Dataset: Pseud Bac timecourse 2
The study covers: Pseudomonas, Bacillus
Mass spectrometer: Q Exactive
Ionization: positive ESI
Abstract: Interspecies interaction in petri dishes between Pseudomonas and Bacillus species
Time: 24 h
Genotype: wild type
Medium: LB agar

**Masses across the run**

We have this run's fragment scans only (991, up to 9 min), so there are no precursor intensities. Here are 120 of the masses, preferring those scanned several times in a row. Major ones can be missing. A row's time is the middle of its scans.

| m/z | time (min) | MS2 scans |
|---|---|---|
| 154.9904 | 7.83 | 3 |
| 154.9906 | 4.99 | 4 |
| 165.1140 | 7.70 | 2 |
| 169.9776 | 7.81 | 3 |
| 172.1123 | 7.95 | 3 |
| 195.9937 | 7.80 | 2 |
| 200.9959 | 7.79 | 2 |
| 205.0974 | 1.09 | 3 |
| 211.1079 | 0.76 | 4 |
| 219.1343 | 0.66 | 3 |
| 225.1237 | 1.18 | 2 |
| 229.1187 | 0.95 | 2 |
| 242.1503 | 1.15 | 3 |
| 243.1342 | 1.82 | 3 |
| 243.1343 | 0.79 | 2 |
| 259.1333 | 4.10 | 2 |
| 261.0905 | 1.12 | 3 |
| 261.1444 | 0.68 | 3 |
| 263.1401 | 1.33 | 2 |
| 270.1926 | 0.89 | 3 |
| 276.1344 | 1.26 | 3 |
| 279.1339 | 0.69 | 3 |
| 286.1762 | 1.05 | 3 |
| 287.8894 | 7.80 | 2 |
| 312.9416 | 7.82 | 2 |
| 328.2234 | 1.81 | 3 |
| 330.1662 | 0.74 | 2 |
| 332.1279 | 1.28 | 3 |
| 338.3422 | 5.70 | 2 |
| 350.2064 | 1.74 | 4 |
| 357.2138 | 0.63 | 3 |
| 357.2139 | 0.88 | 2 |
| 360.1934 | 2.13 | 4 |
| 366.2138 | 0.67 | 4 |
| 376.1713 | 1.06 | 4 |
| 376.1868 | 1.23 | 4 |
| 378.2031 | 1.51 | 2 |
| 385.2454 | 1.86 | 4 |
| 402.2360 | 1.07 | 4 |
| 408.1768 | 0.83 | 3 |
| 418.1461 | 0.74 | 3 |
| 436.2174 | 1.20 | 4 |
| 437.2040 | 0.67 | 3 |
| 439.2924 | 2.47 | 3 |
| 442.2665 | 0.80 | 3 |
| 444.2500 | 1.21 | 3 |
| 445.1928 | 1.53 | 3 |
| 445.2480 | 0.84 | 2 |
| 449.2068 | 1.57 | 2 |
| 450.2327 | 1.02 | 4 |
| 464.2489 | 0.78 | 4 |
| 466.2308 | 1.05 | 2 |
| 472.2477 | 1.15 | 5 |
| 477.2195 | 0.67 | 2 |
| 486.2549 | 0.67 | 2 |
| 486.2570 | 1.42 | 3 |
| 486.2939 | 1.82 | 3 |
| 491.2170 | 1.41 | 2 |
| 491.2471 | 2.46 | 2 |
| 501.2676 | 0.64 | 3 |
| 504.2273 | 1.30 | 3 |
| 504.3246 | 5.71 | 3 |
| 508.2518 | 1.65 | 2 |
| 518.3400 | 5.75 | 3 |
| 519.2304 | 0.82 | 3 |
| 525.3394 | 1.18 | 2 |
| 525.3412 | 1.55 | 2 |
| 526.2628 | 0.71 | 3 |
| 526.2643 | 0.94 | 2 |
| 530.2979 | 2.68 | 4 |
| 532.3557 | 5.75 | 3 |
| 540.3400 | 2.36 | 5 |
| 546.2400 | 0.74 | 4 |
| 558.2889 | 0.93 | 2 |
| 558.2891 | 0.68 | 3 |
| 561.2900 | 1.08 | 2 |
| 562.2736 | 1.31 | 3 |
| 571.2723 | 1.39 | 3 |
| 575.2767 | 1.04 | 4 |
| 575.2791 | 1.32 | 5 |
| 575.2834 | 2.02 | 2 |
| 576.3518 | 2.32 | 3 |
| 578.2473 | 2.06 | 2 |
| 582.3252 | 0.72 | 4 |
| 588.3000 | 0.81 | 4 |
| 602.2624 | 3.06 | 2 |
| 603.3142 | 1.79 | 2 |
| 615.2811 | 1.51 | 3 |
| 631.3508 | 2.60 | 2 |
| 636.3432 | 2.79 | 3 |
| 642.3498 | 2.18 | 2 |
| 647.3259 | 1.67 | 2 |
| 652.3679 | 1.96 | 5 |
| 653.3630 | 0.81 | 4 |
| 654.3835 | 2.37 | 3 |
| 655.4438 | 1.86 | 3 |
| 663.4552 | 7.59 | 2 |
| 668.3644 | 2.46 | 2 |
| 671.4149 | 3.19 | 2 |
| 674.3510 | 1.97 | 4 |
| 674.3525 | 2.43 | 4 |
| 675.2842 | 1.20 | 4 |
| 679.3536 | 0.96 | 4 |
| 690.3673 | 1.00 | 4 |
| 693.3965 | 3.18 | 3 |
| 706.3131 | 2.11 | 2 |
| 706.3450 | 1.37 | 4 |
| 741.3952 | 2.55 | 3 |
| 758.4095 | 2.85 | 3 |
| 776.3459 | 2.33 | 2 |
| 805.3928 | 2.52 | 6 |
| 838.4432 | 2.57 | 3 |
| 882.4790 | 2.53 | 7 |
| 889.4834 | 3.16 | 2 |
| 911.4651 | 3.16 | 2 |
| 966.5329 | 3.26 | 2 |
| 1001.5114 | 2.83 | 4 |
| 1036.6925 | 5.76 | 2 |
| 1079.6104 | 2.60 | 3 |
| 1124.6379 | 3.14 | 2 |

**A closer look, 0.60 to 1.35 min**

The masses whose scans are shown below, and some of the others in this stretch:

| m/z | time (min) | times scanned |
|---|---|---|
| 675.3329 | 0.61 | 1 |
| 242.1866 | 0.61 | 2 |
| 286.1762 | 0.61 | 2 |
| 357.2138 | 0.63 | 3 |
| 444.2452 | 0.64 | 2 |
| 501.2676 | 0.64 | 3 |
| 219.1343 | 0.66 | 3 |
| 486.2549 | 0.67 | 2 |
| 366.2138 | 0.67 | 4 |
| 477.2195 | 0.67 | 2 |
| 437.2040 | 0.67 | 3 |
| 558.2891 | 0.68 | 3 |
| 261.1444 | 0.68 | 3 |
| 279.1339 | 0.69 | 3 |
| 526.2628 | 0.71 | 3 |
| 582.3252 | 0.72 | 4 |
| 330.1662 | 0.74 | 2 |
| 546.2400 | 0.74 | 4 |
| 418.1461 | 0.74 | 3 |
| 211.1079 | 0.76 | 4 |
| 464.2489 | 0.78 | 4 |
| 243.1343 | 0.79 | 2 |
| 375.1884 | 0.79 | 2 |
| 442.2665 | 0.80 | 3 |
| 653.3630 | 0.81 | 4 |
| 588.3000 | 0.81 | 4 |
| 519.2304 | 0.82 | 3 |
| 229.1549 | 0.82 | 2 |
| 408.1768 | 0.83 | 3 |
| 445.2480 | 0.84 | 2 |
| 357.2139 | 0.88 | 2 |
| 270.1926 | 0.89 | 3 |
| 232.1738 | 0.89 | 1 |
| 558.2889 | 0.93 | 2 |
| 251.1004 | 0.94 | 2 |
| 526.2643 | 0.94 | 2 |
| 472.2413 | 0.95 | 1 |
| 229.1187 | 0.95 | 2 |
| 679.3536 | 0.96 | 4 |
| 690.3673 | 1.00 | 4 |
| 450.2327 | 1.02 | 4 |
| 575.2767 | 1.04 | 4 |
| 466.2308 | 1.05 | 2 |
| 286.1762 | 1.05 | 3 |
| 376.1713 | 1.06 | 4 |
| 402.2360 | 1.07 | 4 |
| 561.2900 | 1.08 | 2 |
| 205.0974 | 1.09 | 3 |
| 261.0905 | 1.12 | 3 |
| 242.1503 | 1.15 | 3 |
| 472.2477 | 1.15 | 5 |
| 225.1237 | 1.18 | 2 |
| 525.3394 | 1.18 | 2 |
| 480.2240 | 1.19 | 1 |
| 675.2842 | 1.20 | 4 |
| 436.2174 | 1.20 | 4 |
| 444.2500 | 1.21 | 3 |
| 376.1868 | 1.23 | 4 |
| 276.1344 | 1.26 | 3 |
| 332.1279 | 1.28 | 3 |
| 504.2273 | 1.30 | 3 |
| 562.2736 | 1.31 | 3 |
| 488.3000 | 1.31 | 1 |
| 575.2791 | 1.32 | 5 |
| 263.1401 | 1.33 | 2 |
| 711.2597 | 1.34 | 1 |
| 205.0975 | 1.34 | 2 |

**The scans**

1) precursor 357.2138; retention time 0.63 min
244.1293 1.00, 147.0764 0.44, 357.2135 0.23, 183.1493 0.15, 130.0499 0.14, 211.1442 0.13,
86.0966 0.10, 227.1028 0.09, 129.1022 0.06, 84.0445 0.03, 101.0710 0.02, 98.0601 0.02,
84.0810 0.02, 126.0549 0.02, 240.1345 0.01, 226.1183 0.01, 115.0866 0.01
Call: Tentatively Ile-Pro-Gln, CCC(C)C(N)C(=O)N1CCCC1C(=O)NC(CCC(N)=O)C(=O)O or a related isomer (C16H28N4O5, [M+H]+).
Peak assignments: 86.0966 = C5H12N+ | 129.1022 = C6H13N2O+ | 130.0499 = C5H8NO3+ | 147.0764 = C5H11N2O3+ | 183.1493 = C10H19N2O+ | 211.1442 = C11H19N2O2+ | 227.1028 = C10H15N2O4+ | 244.1293 = C10H18N3O4+ | 357.2135 = C16H29N4O5+ (precursor)
Structure candidates for C16H28N4O5 [M+H]+, most likely first: Ile-Pro-Gln, CCC(C)C(N)C(=O)N1CCCC1C(=O)NC(CCC(N)=O)C(=O)O, p=38% | Leu-Pro-Gln, CC(C)CC(N)C(=O)N1CCCC1C(=O)NC(CCC(N)=O)C(=O)O, p=20% | none of these, p=42%

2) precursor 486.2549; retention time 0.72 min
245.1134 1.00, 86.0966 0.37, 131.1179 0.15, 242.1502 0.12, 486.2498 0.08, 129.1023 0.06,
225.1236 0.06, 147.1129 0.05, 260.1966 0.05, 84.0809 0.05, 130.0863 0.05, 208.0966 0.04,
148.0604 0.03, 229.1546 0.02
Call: Best ion formula, uncertain: C21H36N5O8+.
Peak assignments: 84.0809 = C5H10N+ | 86.0966 = C5H12N+ | 129.1023 = C6H13N2O+ | 130.0863 = C6H12NO2+ | 131.1179 = C6H15N2O+ | 147.1129 = C6H15N2O2+ | 208.0966 = C11H14NO3+ | 225.1236 = C11H17N2O3+ | 242.1502 = C11H20N3O3+ | 245.1134 = C10H17N2O5+ | 260.1966 = C12H26N3O3+

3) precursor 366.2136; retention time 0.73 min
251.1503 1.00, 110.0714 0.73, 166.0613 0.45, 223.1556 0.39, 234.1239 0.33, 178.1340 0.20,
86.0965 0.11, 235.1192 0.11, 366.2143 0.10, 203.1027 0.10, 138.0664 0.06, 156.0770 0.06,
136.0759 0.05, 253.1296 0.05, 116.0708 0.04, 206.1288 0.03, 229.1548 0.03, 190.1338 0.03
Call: Tentatively CC(C)CC(N)C(=O)NC(Cc1cnc[nH]1)C(=O)N1CCCC1C(=O)O or a related isomer (C17H27N5O4, [M+H]+).
Peak assignments: 86.0965 = C5H12N+ | 110.0714 = C5H8N3+ | 116.0708 = C5H10NO2+ | 136.0759 = C8H10NO+ | 138.0664 = C6H8N3O+ | 156.0770 = C6H10N3O2+ | 166.0613 = C7H8N3O2+ | 178.1340 = C10H16N3+ | 203.1027 = C8H15N2O4+ | 223.1556 = C11H19N4O+ | 234.1239 = C12H16N3O2+ | 235.1192 = C11H15N4O2+ | 251.1503 = C12H19N4O2+ | 253.1296 = C11H17N4O3+ | 366.2143 = C17H28N5O4+ (precursor)
Structure candidates for C17H27N5O4 [M+H]+, most likely first: CC(C)CC(N)C(=O)NC(Cc1cnc[nH]1)C(=O)N1CCCC1C(=O)O, p=39% | CCC(C)C(N)C(=O)NC(Cc1cnc[nH]1)C(=O)N1CCCC1C(=O)O, p=17% | none of these, p=44%

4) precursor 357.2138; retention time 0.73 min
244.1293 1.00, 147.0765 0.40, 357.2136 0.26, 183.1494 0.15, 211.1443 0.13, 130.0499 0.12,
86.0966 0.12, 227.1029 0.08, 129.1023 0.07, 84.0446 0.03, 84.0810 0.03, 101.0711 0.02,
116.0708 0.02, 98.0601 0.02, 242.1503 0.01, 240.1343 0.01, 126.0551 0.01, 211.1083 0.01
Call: Tentatively Ile-Pro-Gln, CCC(C)C(N)C(=O)N1CCCC1C(=O)NC(CCC(N)=O)C(=O)O or a related isomer (C16H28N4O5, [M+H]+).
Peak assignments: 86.0966 = C5H12N+ | 129.1023 = C6H13N2O+ | 130.0499 = C5H8NO3+ | 147.0765 = C5H11N2O3+ | 183.1494 = C10H19N2O+ | 211.1443 = C11H19N2O2+ | 227.1029 = C10H15N2O4+ | 244.1293 = C10H18N3O4+ | 357.2136 = C16H29N4O5+ (precursor)
Structure candidates for C16H28N4O5 [M+H]+, most likely first: Ile-Pro-Gln, CCC(C)C(N)C(=O)N1CCCC1C(=O)NC(CCC(N)=O)C(=O)O, p=12% | Leu-Pro-Gln, CC(C)CC(N)C(=O)N1CCCC1C(=O)NC(CCC(N)=O)C(=O)O, p=12% | none of these, p=76%

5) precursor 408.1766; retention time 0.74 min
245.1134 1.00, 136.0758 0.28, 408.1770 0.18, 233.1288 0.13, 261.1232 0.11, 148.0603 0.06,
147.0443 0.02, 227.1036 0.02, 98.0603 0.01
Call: [M+H]+ of C19H25N3O7; probably Tyr-Pro-Glu, NC(Cc1ccc(O)cc1)C(=O)N1CCCC1C(=O)NC(CCC(=O)O)C(=O)O or a near isomer.
Peak assignments: 136.0758 = C8H10NO+ | 148.0603 = C5H10NO4+ | 233.1288 = C13H17N2O2+ | 245.1134 = C10H17N2O5+ | 261.1232 = C14H17N2O3+ | 408.1770 = C19H26N3O7+ (precursor)

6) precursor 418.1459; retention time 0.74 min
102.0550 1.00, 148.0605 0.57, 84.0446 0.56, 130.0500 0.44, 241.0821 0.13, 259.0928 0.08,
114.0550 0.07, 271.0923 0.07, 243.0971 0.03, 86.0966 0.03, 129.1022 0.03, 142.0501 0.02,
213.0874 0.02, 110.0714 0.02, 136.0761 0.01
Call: C16H24N3O10+; most likely C16H23N3O10 as [M+H]+. No structure assigned.
Peak assignments: 84.0446 = C4H6NO+ | 102.0550 = C4H8NO2+ | 114.0550 = C5H8NO2+ | 130.0500 = C5H8NO3+ | 148.0605 = C5H10NO4+ | 241.0821 = C10H13N2O5+ | 259.0928 = C10H15N2O6+ | 271.0923 = C11H15N2O6+

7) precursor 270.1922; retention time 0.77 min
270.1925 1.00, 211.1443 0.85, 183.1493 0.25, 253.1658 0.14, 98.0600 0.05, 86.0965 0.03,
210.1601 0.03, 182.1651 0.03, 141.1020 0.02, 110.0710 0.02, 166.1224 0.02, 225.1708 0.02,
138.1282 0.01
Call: Tentatively cyclo(L-Leu-Arg), CC(C)CC1NC(=O)C(CCCNC(=N)N)NC1=O or a related isomer (C12H23N5O2, [M+H]+).
Peak assignments: 98.0600 = C5H8NO+ | 183.1493 = C10H19N2O+ (C2H5N3O lost) | 211.1443 = C11H19N2O2+ (CH5N3 lost) | 253.1658 = C12H21N4O2+ (NH3 lost) | 270.1925 = C12H24N5O2+ (precursor)
Structure candidates for C12H23N5O2 [M+H]+, most likely first: cyclo(L-Leu-Arg), CC(C)CC1NC(=O)C(CCCNC(=N)N)NC1=O, p=36% | CCC(C)C1NC(=O)C(CCCNC(=N)N)NC1=O (in silico), p=8% | none of these, p=56%

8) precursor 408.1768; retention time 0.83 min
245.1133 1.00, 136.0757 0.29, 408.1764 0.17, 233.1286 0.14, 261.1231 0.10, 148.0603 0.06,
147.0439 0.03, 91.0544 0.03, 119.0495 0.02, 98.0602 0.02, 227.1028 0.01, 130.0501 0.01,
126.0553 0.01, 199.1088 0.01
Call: [M+H]+ of C19H25N3O7; probably Tyr-Pro-Glu, NC(Cc1ccc(O)cc1)C(=O)N1CCCC1C(=O)NC(CCC(=O)O)C(=O)O or a near isomer. Class: Polypeptides.
Peak assignments: 136.0757 = C8H10NO+ | 148.0603 = C5H10NO4+ | 233.1286 = C13H17N2O2+ | 245.1133 = C10H17N2O5+ | 261.1231 = C14H17N2O3+ | 408.1764 = C19H26N3O7+ (precursor)

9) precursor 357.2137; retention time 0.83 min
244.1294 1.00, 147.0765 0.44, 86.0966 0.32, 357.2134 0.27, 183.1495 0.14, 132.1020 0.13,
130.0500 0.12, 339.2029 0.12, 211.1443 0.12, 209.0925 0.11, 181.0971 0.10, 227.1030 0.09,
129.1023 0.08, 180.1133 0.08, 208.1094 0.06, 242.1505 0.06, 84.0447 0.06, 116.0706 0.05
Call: Tentatively Ile-Pro-Gln, CCC(C)C(N)C(=O)N1CCCC1C(=O)NC(CCC(N)=O)C(=O)O or a related isomer (C16H28N4O5, [M+H]+).
Peak assignments: 84.0447 = C4H6NO+ | 86.0966 = C5H12N+ | 116.0706 = C5H10NO2+ | 129.1023 = C6H13N2O+ | 130.0500 = C5H8NO3+ | 132.1020 = C6H14NO2+ | 147.0765 = C5H11N2O3+ | 180.1133 = C9H14N3O+ | 181.0971 = C9H13N2O2+ | 183.1495 = C10H19N2O+ | 209.0925 = C10H13N2O3+ | 211.1443 = C11H19N2O2+ | 227.1030 = C10H15N2O4+ | 242.1505 = C11H20N3O3+ | 244.1294 = C10H18N3O4+ | 339.2029 = C16H27N4O4+ (H2O lost) | 357.2134 = C16H29N4O5+ (precursor)
Structure candidates for C16H28N4O5 [M+H]+, most likely first: Ile-Pro-Gln, CCC(C)C(N)C(=O)N1CCCC1C(=O)NC(CCC(N)=O)C(=O)O, p=13% | Leu-Pro-Gln, CC(C)CC(N)C(=O)N1CCCC1C(=O)NC(CCC(N)=O)C(=O)O, p=12% | none of these, p=75%

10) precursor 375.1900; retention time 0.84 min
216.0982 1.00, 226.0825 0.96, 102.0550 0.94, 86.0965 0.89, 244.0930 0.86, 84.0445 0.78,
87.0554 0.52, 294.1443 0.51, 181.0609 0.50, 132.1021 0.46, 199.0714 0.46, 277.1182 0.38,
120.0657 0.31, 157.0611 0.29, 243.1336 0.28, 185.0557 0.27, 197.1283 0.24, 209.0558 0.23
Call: Tentatively Asn-Glu-Ile, CCC(C)C(NC(=O)C(CCC(=O)O)NC(=O)C(N)CC(N)=O)C(=O)O or a related isomer (C15H26N4O7, [M+H]+).
Peak assignments: 84.0445 = C4H6NO+ | 86.0965 = C5H12N+ | 87.0554 = C3H7N2O+ | 102.0550 = C4H8NO2+ | 120.0657 = C4H10NO3+ | 132.1021 = C6H14NO2+ | 157.0611 = C6H9N2O3+ | 181.0609 = C8H9N2O3+ | 185.0557 = C7H9N2O4+ | 197.1283 = C10H17N2O2+ | 199.0714 = C8H11N2O4+ | 216.0982 = C8H14N3O4+ | 226.0825 = C9H12N3O4+ | 243.1336 = C11H19N2O4+ | 244.0930 = C9H14N3O5+ | 277.1182 = C14H17N2O4+ | 294.1443 = C14H20N3O4+
Structure candidates for C15H26N4O7 [M+H]+, most likely first: Asn-Glu-Ile, CCC(C)C(NC(=O)C(CCC(=O)O)NC(=O)C(N)CC(N)=O)C(=O)O, p=34% | Asn-Glu-Leu, CC(C)CC(NC(=O)C(CCC(=O)O)NC(=O)C(N)CC(N)=O)C(=O)O, p=3% | none of these, p=63%

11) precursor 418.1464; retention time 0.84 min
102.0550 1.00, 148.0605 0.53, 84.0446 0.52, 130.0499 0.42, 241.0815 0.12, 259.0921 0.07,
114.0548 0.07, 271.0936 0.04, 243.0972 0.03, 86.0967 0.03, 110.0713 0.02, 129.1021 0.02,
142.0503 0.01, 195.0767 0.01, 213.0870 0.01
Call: C16H24N3O10+; most likely C16H23N3O10 as [M+H]+. No structure assigned.
Peak assignments: 84.0446 = C4H6NO+ | 102.0550 = C4H8NO2+ | 114.0548 = C5H8NO2+ | 130.0499 = C5H8NO3+ | 148.0605 = C5H10NO4+ | 241.0815 = C10H13N2O5+ | 259.0921 = C10H15N2O6+ | 271.0936 = C11H15N2O6+

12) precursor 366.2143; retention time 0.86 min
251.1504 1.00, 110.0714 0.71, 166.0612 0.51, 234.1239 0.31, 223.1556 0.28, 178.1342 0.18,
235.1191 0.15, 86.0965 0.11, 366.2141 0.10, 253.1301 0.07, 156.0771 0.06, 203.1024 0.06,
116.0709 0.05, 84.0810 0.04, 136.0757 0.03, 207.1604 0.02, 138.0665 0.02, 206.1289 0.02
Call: Tentatively CC(C)CC(N)C(=O)NC(Cc1cnc[nH]1)C(=O)N1CCCC1C(=O)O or a related isomer (C17H27N5O4, [M+H]+).
Peak assignments: 84.0810 = C5H10N+ | 86.0965 = C5H12N+ | 110.0714 = C5H8N3+ | 116.0709 = C5H10NO2+ | 156.0771 = C6H10N3O2+ | 166.0612 = C7H8N3O2+ | 178.1342 = C10H16N3+ | 203.1024 = C8H15N2O4+ | 223.1556 = C11H19N4O+ | 234.1239 = C12H16N3O2+ | 235.1191 = C11H15N4O2+ | 251.1504 = C12H19N4O2+ | 253.1301 = C11H17N4O3+ | 366.2141 = C17H28N5O4+ (precursor)
Structure candidates for C17H27N5O4 [M+H]+, most likely first: CC(C)CC(N)C(=O)NC(Cc1cnc[nH]1)C(=O)N1CCCC1C(=O)O, p=39% | CCC(C)C(N)C(=O)NC(Cc1cnc[nH]1)C(=O)N1CCCC1C(=O)O, p=17% | none of these, p=44%

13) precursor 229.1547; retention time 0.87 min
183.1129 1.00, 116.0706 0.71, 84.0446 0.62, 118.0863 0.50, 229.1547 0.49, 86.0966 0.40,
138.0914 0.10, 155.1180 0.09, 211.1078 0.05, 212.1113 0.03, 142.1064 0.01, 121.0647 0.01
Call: Best ion formula, uncertain: C11H21N2O3+. Class: Carboxylic acids and derivatives.
Peak assignments: 84.0446 = C4H6NO+ | 86.0966 = C5H12N+ | 116.0706 = C5H10NO2+ | 118.0863 = C5H12NO2+ | 138.0914 = C8H12NO+ (C3H9NO2 lost) | 155.1180 = C8H15N2O+ (C3H6O2 lost) | 183.1129 = C9H15N2O2+ (C2H6O lost) | 229.1547 = C11H21N2O3+ (precursor)

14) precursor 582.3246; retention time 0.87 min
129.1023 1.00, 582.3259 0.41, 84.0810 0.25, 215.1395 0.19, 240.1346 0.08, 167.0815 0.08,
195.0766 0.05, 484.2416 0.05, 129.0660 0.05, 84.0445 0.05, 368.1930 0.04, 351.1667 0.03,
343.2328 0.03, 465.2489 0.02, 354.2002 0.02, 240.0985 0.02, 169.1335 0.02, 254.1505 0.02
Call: C26H44N7O8+; most likely C26H43N7O8 as [M+H]+. No structure assigned. This scan alone may not settle the call.
Peak assignments: 84.0445 = C4H6NO+ | 84.0810 = C5H10N+ | 129.0660 = C5H9N2O2+ | 129.1023 = C6H13N2O+ | 167.0815 = C8H11N2O2+ | 195.0766 = C9H11N2O3+ | 215.1395 = C10H19N2O3+ | 240.1346 = C11H18N3O3+ | 484.2416 = C21H34N5O8+ (C5H10N2 lost) | 582.3259 = C26H44N7O8+ (precursor)
Structure candidates for C26H43N7O8 [M+H]+, most likely first: CC(C)C(NC(=O)C1CCCN1C(=O)C(CCCCN)NC(=O)C(CCC(N)=O)NC(=O)C1CCC(=O)N1)C(=O)O (in silico), p=17% | none of these, p=83%

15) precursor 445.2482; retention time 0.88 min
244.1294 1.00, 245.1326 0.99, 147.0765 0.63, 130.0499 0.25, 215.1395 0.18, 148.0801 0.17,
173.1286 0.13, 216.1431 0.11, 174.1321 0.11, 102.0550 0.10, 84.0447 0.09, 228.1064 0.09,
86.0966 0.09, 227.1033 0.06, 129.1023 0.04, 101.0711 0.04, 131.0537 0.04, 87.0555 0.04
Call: Small ions: 173.1286 C8H17N2O2+, 147.0765 C5H11N2O3+, 130.0499 C5H8NO3+, 102.0550 C4H8NO2+, 86.0966 C5H12N+, 84.0447 C4H6NO+. Candidate ion formulas, none certain: C20H37N4O5S+, score 0.23.

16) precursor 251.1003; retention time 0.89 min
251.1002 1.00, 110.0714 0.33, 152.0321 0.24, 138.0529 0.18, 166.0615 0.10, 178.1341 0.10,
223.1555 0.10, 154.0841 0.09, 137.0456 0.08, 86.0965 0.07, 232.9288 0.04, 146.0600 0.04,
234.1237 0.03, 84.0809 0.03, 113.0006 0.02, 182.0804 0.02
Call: C10H16N2NaO4+; most likely C10H16N2O4 as [M+Na]+. No structure assigned.
Peak assignments: 84.0809 = C5H10N+ | 86.0965 = C5H12N+ | 138.0529 = C5H9NNaO2+ | 146.0600 = C9H8NO+ | 152.0321 = C5H7NNaO3+ (C5H9NO lost) | 154.0841 = C6H13NNaO2+ (C4H3NO2 lost) | 182.0804 = C9H12NO3+ (CH4NNaO lost) | 251.1002 = C10H16N2NaO4+ (precursor)

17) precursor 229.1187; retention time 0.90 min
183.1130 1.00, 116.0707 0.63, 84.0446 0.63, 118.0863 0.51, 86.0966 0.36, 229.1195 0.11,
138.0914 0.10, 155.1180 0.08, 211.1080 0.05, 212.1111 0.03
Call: Elutes with scan 16, and the two masses fit one molecule, C10H16N2O4, as [M+Na]+ there and [M+H]+ here. Formula C10H16N2O4, ion [M+H]+. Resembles Pyroglutamylvaline (CC(C)C(NC(=O)C1CCC(=O)N1)C(=O)O) but not peak for peak; possibly an isomer.
Peak assignments: 84.0446 = C4H6NO+ | 86.0966 = C5H12N+ | 116.0707 = C5H10NO2+ | 118.0863 = C5H12NO2+ | 138.0914 = C8H12NO+ (C2H5NO3 lost) | 155.1180 = C8H15N2O+ (C2H2O3 lost) | 183.1130 = C9H15N2O2+ (CH2O2 lost) | 211.1080 = C10H15N2O3+ (H2O lost) | 229.1195 = C10H17N2O4+ (precursor)

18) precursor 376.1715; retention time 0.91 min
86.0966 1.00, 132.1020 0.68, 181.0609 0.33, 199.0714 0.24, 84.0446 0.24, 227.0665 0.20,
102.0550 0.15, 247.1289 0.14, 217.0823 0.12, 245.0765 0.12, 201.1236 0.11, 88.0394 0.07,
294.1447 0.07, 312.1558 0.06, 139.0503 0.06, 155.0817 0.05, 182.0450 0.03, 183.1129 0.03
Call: Tentatively Glu-Asp-Ile, CCC(C)C(NC(=O)C(CC(=O)O)NC(=O)C(N)CCC(=O)O)C(=O)O or a related isomer (C15H25N3O8, [M+H]+).
Peak assignments: 84.0446 = C4H6NO+ | 86.0966 = C5H12N+ | 88.0394 = C3H6NO2+ | 102.0550 = C4H8NO2+ | 132.1020 = C6H14NO2+ | 139.0503 = C6H7N2O2+ | 155.0817 = C7H11N2O2+ | 181.0609 = C8H9N2O3+ | 199.0714 = C8H11N2O4+ | 201.1236 = C9H17N2O3+ | 217.0823 = C8H13N2O5+ | 227.0665 = C9H11N2O5+ | 245.0765 = C9H13N2O6+ | 247.1289 = C10H19N2O5+ | 294.1447 = C14H20N3O4+ | 312.1558 = C14H22N3O5+ (CH2O2 + H2O lost)
Structure candidates for C15H25N3O8 [M+H]+, most likely first: Glu-Asp-Ile, CCC(C)C(NC(=O)C(CC(=O)O)NC(=O)C(N)CCC(=O)O)C(=O)O, p=28% | Glu-Asp-Leu, CC(C)CC(NC(=O)C(CC(=O)O)NC(=O)C(N)CCC(=O)O)C(=O)O, p=5% | none of these, p=67%

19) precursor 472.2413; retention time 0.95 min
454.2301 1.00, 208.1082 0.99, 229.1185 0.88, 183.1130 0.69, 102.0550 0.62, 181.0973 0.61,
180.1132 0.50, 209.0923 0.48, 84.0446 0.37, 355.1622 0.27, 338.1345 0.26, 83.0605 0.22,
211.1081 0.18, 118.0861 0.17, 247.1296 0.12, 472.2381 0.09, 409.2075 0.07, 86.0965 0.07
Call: C20H34N5O8+; most likely C20H33N5O8 as [M+H]+. No structure assigned.
Peak assignments: 83.0605 = C4H7N2+ | 84.0446 = C4H6NO+ | 86.0965 = C5H12N+ | 102.0550 = C4H8NO2+ | 118.0861 = C5H12NO2+ | 180.1132 = C9H14N3O+ | 181.0973 = C9H13N2O2+ | 183.1130 = C9H15N2O2+ | 208.1082 = C10H14N3O2+ | 209.0923 = C10H13N2O3+ | 211.1081 = C10H15N2O3+ | 229.1185 = C10H17N2O4+ | 247.1296 = C10H19N2O5+ | 338.1345 = C15H20N3O6+ | 355.1622 = C15H23N4O6+ | 409.2075 = C19H29N4O6+ (CH5NO2 lost) | 454.2301 = C20H32N5O7+ (H2O lost) | 472.2381 = C20H34N5O8+ (precursor)
Structure candidates for C20H33N5O8 [M+H]+, most likely first: CC(C)C(NC(=O)C(CCC(=O)O)NC(=O)C1CCCN1C(=O)C(N)CCC(N)=O)C(=O)O (in silico), p=13% | CC(C)C(NC(=O)C(CCC(=O)O)NC(=O)C(CCC(N)=O)NC(=O)C1CCCN1)C(=O)O (in silico), p=3% | none of these, p=84%

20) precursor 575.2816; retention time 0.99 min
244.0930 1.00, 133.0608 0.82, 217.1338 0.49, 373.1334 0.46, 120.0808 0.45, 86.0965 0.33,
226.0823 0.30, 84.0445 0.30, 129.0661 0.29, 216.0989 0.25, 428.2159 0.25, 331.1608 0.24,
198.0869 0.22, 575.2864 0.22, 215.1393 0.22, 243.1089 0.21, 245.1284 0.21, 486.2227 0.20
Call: Small ions: 129.0661 C5H9N2O2+, 120.0808 C8H10N+, 86.0965 C5H12N+, 84.0445 C4H6NO+.

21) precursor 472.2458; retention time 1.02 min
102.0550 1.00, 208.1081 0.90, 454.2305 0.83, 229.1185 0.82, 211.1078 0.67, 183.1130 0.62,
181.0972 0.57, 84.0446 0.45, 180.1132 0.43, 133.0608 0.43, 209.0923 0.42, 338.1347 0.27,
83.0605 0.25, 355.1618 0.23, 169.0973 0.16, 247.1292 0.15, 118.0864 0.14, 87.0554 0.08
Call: Small ions: 169.0973 C8H13N2O2+, 118.0864 C5H12NO2+, 102.0550 C4H8NO2+, 87.0554 C3H7N2O+, 84.0446 C4H6NO+, 83.0605 C4H7N2+.

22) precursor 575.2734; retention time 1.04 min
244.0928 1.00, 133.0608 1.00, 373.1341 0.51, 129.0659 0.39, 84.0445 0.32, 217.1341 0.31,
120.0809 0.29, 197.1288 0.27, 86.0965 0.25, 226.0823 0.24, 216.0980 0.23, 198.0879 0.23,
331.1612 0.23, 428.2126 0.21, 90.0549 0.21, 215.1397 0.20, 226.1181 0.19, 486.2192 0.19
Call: Small ions: 129.0659 C5H9N2O2+, 120.0809 C8H10N+, 90.0549 C3H8NO2+, 86.0965 C5H12N+, 84.0445 C4H6NO+.

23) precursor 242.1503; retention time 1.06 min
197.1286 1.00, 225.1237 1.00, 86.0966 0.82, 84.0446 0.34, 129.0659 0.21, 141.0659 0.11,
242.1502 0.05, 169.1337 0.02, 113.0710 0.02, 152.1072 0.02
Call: Tentatively CC(C)CC1NC(=O)C(CCC(N)=O)NC1=O or a related isomer (C11H19N3O3, [M+H]+).
Peak assignments: 84.0446 = C4H6NO+ | 86.0966 = C5H12N+ | 129.0659 = C5H9N2O2+ | 141.0659 = C6H9N2O2+ | 197.1286 = C10H17N2O2+ (CH3NO lost) | 225.1237 = C11H17N2O3+ (NH3 lost) | 242.1502 = C11H20N3O3+ (precursor)

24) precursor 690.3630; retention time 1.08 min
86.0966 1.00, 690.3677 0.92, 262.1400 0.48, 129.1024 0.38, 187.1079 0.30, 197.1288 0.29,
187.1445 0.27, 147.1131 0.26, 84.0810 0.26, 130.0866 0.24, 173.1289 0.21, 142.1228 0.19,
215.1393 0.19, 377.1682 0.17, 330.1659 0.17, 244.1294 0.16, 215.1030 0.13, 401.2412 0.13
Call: Small ions: 173.1289 C8H17N2O2+, 147.1131 C6H15N2O2+, 142.1228 C8H16NO+, 130.0866 C6H12NO2+, 129.1024 C6H13N2O+, 86.0966 C5H12N+, 84.0810 C5H10N+.

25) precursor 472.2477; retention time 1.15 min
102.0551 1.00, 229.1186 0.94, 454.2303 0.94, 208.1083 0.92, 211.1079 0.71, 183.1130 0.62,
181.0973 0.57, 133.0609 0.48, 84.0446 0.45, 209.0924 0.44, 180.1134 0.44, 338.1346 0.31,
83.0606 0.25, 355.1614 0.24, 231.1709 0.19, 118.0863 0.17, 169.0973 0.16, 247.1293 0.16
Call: Small ions: 169.0973 C8H13N2O2+, 118.0863 C5H12NO2+, 102.0551 C4H8NO2+, 84.0446 C4H6NO+, 83.0606 C4H7N2+.

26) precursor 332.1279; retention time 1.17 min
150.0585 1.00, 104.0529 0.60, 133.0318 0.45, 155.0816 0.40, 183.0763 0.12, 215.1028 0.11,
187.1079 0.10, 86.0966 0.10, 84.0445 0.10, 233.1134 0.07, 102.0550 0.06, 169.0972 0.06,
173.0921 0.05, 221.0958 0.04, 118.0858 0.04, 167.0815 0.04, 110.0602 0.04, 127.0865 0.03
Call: Tentatively Glu-Ala-Met, CSCCC(NC(=O)C(C)NC(=O)C(N)CCC(=O)O)C(=O)O or a related isomer (C13H23N3O6S, [M+H-H2O]+).
Peak assignments: 84.0445 = C4H6NO+ | 86.0966 = C5H12N+ | 102.0550 = C4H8NO2+ | 104.0529 = C4H10NS+ | 118.0858 = C5H12NO2+ | 133.0318 = C5H9O2S+ | 150.0585 = C5H12NO2S+ | 155.0816 = C7H11N2O2+ | 169.0972 = C8H13N2O2+ | 173.0921 = C7H13N2O3+ | 183.0763 = C8H11N2O3+ | 187.1079 = C8H15N2O3+ | 215.1028 = C9H15N2O4+ | 221.0958 = C8H17N2O3S+ | 233.1134 = C9H17N2O5+ (C4H5NS lost)
Structure candidates, most likely first: Glu-Ala-Met, CSCCC(NC(=O)C(C)NC(=O)C(N)CCC(=O)O)C(=O)O as [M+H-H2O]+, p=29% | CSCCC(NC(=O)C(C)NC(=O)C1CCC(=O)N1)C(=O)O as [M+H]+ (in silico), p=10% | none of these, p=61%

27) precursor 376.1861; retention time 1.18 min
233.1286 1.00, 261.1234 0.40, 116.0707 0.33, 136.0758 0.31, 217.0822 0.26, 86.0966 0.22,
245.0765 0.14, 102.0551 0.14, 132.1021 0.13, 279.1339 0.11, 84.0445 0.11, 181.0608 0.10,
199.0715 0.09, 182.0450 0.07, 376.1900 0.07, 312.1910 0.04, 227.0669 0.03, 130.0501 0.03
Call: C19H26N3O5+; most likely C19H25N3O5 as [M+H]+. No structure assigned. This scan alone may not settle the call.
Peak assignments: 84.0445 = C4H6NO+ | 86.0966 = C5H12N+ | 102.0551 = C4H8NO2+ | 116.0707 = C5H10NO2+ | 132.1021 = C6H14NO2+ | 136.0758 = C8H10NO+ | 181.0608 = C8H9N2O3+ | 182.0450 = C8H8NO4+ | 199.0715 = C8H11N2O4+ | 217.0822 = C8H13N2O5+ | 233.1286 = C13H17N2O2+ | 261.1234 = C14H17N2O3+ | 279.1339 = C14H19N2O4+ (C5H7NO lost) | 376.1900 = C19H26N3O5+ (precursor)
Structure candidates for C19H25N3O5 [M+H]+, most likely first: Pro-Tyr-Pro, O=C(NC(Cc1ccc(O)cc1)C(=O)N1CCCC1C(=O)O)C1CCCN1, p=47% | none of these, p=53%

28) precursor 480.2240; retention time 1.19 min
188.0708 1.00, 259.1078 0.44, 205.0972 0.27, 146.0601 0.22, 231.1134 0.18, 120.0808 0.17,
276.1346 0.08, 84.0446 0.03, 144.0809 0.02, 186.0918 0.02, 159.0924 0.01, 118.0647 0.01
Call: Tentatively NC(=O)CCC(N)C(=O)NC(Cc1ccccc1)C(=O)NC(Cc1c[nH]c2ccccc12)C(=O)O or a related isomer (C25H29N5O5, [M+H]+).
Peak assignments: 120.0808 = C8H10N+ | 146.0601 = C9H8NO+ | 188.0708 = C11H10NO2+ | 205.0972 = C11H13N2O2+ | 231.1134 = C13H15N2O2+ | 259.1078 = C14H15N2O3+ | 276.1346 = C14H18N3O3+
Structure candidates, most likely first: NC(=O)CCC(N)C(=O)NC(Cc1ccccc1)C(=O)NC(Cc1c[nH]c2ccccc12)C(=O)O as [M+H]+, p=41% | O=C(CCC1NC(=O)C(Cc2ccccc2)NC1=O)NC(Cc1c[nH]c2ccccc12)C(=O)O as [M+NH4]+, p=6% | none of these, p=53%

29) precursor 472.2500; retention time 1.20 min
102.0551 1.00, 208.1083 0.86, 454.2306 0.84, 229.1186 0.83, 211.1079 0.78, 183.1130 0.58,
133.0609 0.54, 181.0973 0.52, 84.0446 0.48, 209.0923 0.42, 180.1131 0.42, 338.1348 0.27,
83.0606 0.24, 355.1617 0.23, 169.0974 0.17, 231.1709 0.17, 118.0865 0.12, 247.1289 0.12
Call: Small ions: 169.0974 C8H13N2O2+, 118.0865 C5H12NO2+, 102.0551 C4H8NO2+, 84.0446 C4H6NO+, 83.0606 C4H7N2+.

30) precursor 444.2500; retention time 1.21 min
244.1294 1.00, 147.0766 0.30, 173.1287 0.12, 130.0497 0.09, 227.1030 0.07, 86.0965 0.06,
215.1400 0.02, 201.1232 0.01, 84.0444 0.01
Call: Candidate ion formulas, none certain: C24H34N3O5+, score 0.83. Top candidate: [M+H]+ of C24H33N3O5. Under C24H34N3O5+: fragment formulas: 244.1294 C10H18N3O4+, 227.1030 C10H15N2O4+, 173.1287 C8H17N2O2+, 147.0766 C5H11N2O3+, 130.0497 C5H8NO3+, 86.0965 C5H12N+.

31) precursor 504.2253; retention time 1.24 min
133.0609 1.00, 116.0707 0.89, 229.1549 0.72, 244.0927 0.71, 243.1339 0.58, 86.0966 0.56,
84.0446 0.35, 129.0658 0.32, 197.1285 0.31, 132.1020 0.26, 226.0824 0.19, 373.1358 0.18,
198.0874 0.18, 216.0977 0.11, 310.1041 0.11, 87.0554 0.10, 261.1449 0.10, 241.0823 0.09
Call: Small ions: 132.1020 C6H14NO2+, 129.0658 C5H9N2O2+, 116.0707 C5H10NO2+, 87.0554 C3H7N2O+, 86.0966 C5H12N+, 84.0446 C4H6NO+. Candidate ion formulas, none certain: C27H30N5O5+, score 0.11.

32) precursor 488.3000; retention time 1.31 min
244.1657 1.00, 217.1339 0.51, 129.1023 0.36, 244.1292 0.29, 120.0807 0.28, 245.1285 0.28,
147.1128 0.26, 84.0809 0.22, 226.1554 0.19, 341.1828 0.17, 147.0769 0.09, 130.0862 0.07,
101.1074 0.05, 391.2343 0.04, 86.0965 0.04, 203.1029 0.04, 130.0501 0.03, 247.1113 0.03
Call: Small ions: 147.1128 C6H15N2O2+, 147.0769 C5H11N2O3+, 130.0862 C6H12NO2+, 129.1023 C6H13N2O+, 120.0807 C8H10N+, 101.1074 C5H13N2+, 84.0809 C5H10N+.

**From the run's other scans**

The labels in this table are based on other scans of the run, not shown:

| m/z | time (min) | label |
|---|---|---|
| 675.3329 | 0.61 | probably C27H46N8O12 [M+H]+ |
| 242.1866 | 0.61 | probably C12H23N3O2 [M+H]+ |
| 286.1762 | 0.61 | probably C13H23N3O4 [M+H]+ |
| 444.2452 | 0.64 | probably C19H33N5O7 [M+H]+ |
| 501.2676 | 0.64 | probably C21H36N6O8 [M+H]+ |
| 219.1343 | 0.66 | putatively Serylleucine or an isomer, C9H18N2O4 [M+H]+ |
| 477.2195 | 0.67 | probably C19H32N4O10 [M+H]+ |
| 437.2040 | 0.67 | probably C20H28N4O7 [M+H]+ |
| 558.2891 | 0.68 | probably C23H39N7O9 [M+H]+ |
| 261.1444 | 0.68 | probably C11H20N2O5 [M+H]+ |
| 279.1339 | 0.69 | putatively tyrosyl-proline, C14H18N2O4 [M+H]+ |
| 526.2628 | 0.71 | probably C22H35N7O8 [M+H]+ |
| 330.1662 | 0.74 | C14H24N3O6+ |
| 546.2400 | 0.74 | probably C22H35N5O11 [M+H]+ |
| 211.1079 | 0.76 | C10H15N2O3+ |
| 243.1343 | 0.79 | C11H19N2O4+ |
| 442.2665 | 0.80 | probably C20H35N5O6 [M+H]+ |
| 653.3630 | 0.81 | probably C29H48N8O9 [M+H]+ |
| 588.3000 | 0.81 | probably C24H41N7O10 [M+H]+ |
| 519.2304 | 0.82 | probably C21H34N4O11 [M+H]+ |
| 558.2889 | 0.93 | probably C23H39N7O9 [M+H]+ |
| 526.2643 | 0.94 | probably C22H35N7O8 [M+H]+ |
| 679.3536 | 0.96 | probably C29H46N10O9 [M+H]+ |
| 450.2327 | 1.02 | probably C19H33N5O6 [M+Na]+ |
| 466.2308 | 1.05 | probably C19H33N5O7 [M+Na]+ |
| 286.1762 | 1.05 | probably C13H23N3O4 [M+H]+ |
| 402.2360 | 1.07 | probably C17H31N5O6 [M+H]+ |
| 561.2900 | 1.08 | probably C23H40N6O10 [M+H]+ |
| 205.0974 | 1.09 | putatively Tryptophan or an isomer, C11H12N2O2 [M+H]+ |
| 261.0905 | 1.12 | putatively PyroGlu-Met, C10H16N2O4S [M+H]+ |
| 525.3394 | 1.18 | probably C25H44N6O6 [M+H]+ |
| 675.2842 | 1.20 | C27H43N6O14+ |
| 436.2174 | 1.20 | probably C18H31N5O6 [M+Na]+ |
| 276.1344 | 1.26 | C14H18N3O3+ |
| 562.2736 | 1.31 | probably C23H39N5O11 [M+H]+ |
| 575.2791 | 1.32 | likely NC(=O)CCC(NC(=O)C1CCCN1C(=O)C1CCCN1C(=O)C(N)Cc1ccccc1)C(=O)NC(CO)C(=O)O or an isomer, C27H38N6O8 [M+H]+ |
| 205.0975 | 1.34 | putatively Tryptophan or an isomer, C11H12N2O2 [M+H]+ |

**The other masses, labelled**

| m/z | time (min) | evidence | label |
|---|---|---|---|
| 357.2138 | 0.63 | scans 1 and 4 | tentatively Ile-Pro-Gln or an isomer, C16H28N4O5 [M+H]+ |
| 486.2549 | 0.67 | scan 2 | tentatively C21H36N5O8+ |
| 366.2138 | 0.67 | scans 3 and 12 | tentatively CC(C)CC(N)C(=O)NC(Cc1cnc[nH]1)C(=O)N1CCCC1C(=O)O or an isomer, C17H27N5O4 [M+H]+ |
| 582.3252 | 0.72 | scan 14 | probably C26H43N7O8 [M+H]+ |
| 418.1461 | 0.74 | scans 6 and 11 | probably C16H23N3O10 [M+H]+ |
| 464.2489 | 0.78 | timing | probably [M+Na]+ of the molecule that gives 442.2665 (C20H35N5O6) |
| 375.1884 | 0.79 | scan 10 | tentatively Asn-Glu-Ile or an isomer, C15H26N4O7 [M+H]+ |
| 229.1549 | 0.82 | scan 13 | tentatively C11H21N2O3+ |
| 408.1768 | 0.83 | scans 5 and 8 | likely Tyr-Pro-Glu or an isomer, C19H25N3O7 [M+H]+ |
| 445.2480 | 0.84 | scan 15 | unknown |
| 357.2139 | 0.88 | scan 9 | tentatively Ile-Pro-Gln or an isomer, C16H28N4O5 [M+H]+ |
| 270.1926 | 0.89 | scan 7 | tentatively cyclo(L-Leu-Arg) or an isomer, C12H23N5O2 [M+H]+ |
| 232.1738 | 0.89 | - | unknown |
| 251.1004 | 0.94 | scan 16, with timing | probably [M+Na]+ of the molecule that gives 229.1187 (tentatively Pyroglutamylvaline or an isomer) |
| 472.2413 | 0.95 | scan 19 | probably C20H33N5O8 [M+H]+ |
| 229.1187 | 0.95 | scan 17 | tentatively Pyroglutamylvaline or an isomer, C10H16N2O4 [M+H]+ |
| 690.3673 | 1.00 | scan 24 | unknown |
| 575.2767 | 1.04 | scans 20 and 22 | unknown |
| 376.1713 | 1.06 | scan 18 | tentatively Glu-Asp-Ile or an isomer, C15H25N3O8 [M+H]+ |
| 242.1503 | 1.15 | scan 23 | tentatively CC(C)CC1NC(=O)C(CCC(N)=O)NC1=O or an isomer, C11H19N3O3 [M+H]+ |
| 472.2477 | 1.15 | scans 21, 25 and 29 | unknown |
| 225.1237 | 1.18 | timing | probably [M+H-NH3]+ of the molecule that gives 242.1503 (tentatively CC(C)CC1NC(=O)C(CCC(N)=O)NC1=O or an isomer) |
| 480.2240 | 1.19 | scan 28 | tentatively NC(=O)CCC(N)C(=O)NC(Cc1ccccc1)C(=O)NC(Cc1c[nH]c2ccccc12)C(=O)O or an isomer, C25H29N5O5 [M+H]+ |
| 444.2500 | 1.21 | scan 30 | unknown |
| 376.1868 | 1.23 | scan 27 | probably C19H25N3O5 [M+H]+ |
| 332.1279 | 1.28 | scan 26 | tentatively Glu-Ala-Met or an isomer, C13H23N3O6S [M+H-H2O]+ |
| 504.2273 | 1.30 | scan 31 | unknown |
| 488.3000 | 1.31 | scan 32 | unknown |
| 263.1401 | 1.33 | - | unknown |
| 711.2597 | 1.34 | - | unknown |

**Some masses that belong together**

- At 0.80 min, 2 masses probably come from one molecule, C20H35N5O6: 442.2665 [M+H]+ and 464.2489 [M+Na]+.
- At 0.95 min, 2 masses probably come from one molecule, tentatively Pyroglutamylvaline or an isomer (C10H16N2O4): 229.1187 [M+H]+ and 251.1004 [M+Na]+.
- At 1.15 min, 2 masses probably come from one molecule, tentatively CC(C)CC1NC(=O)C(CCC(N)=O)NC1=O or an isomer (C11H19N3O3): 242.1503 [M+H]+ and 225.1237 [M+H-NH3]+.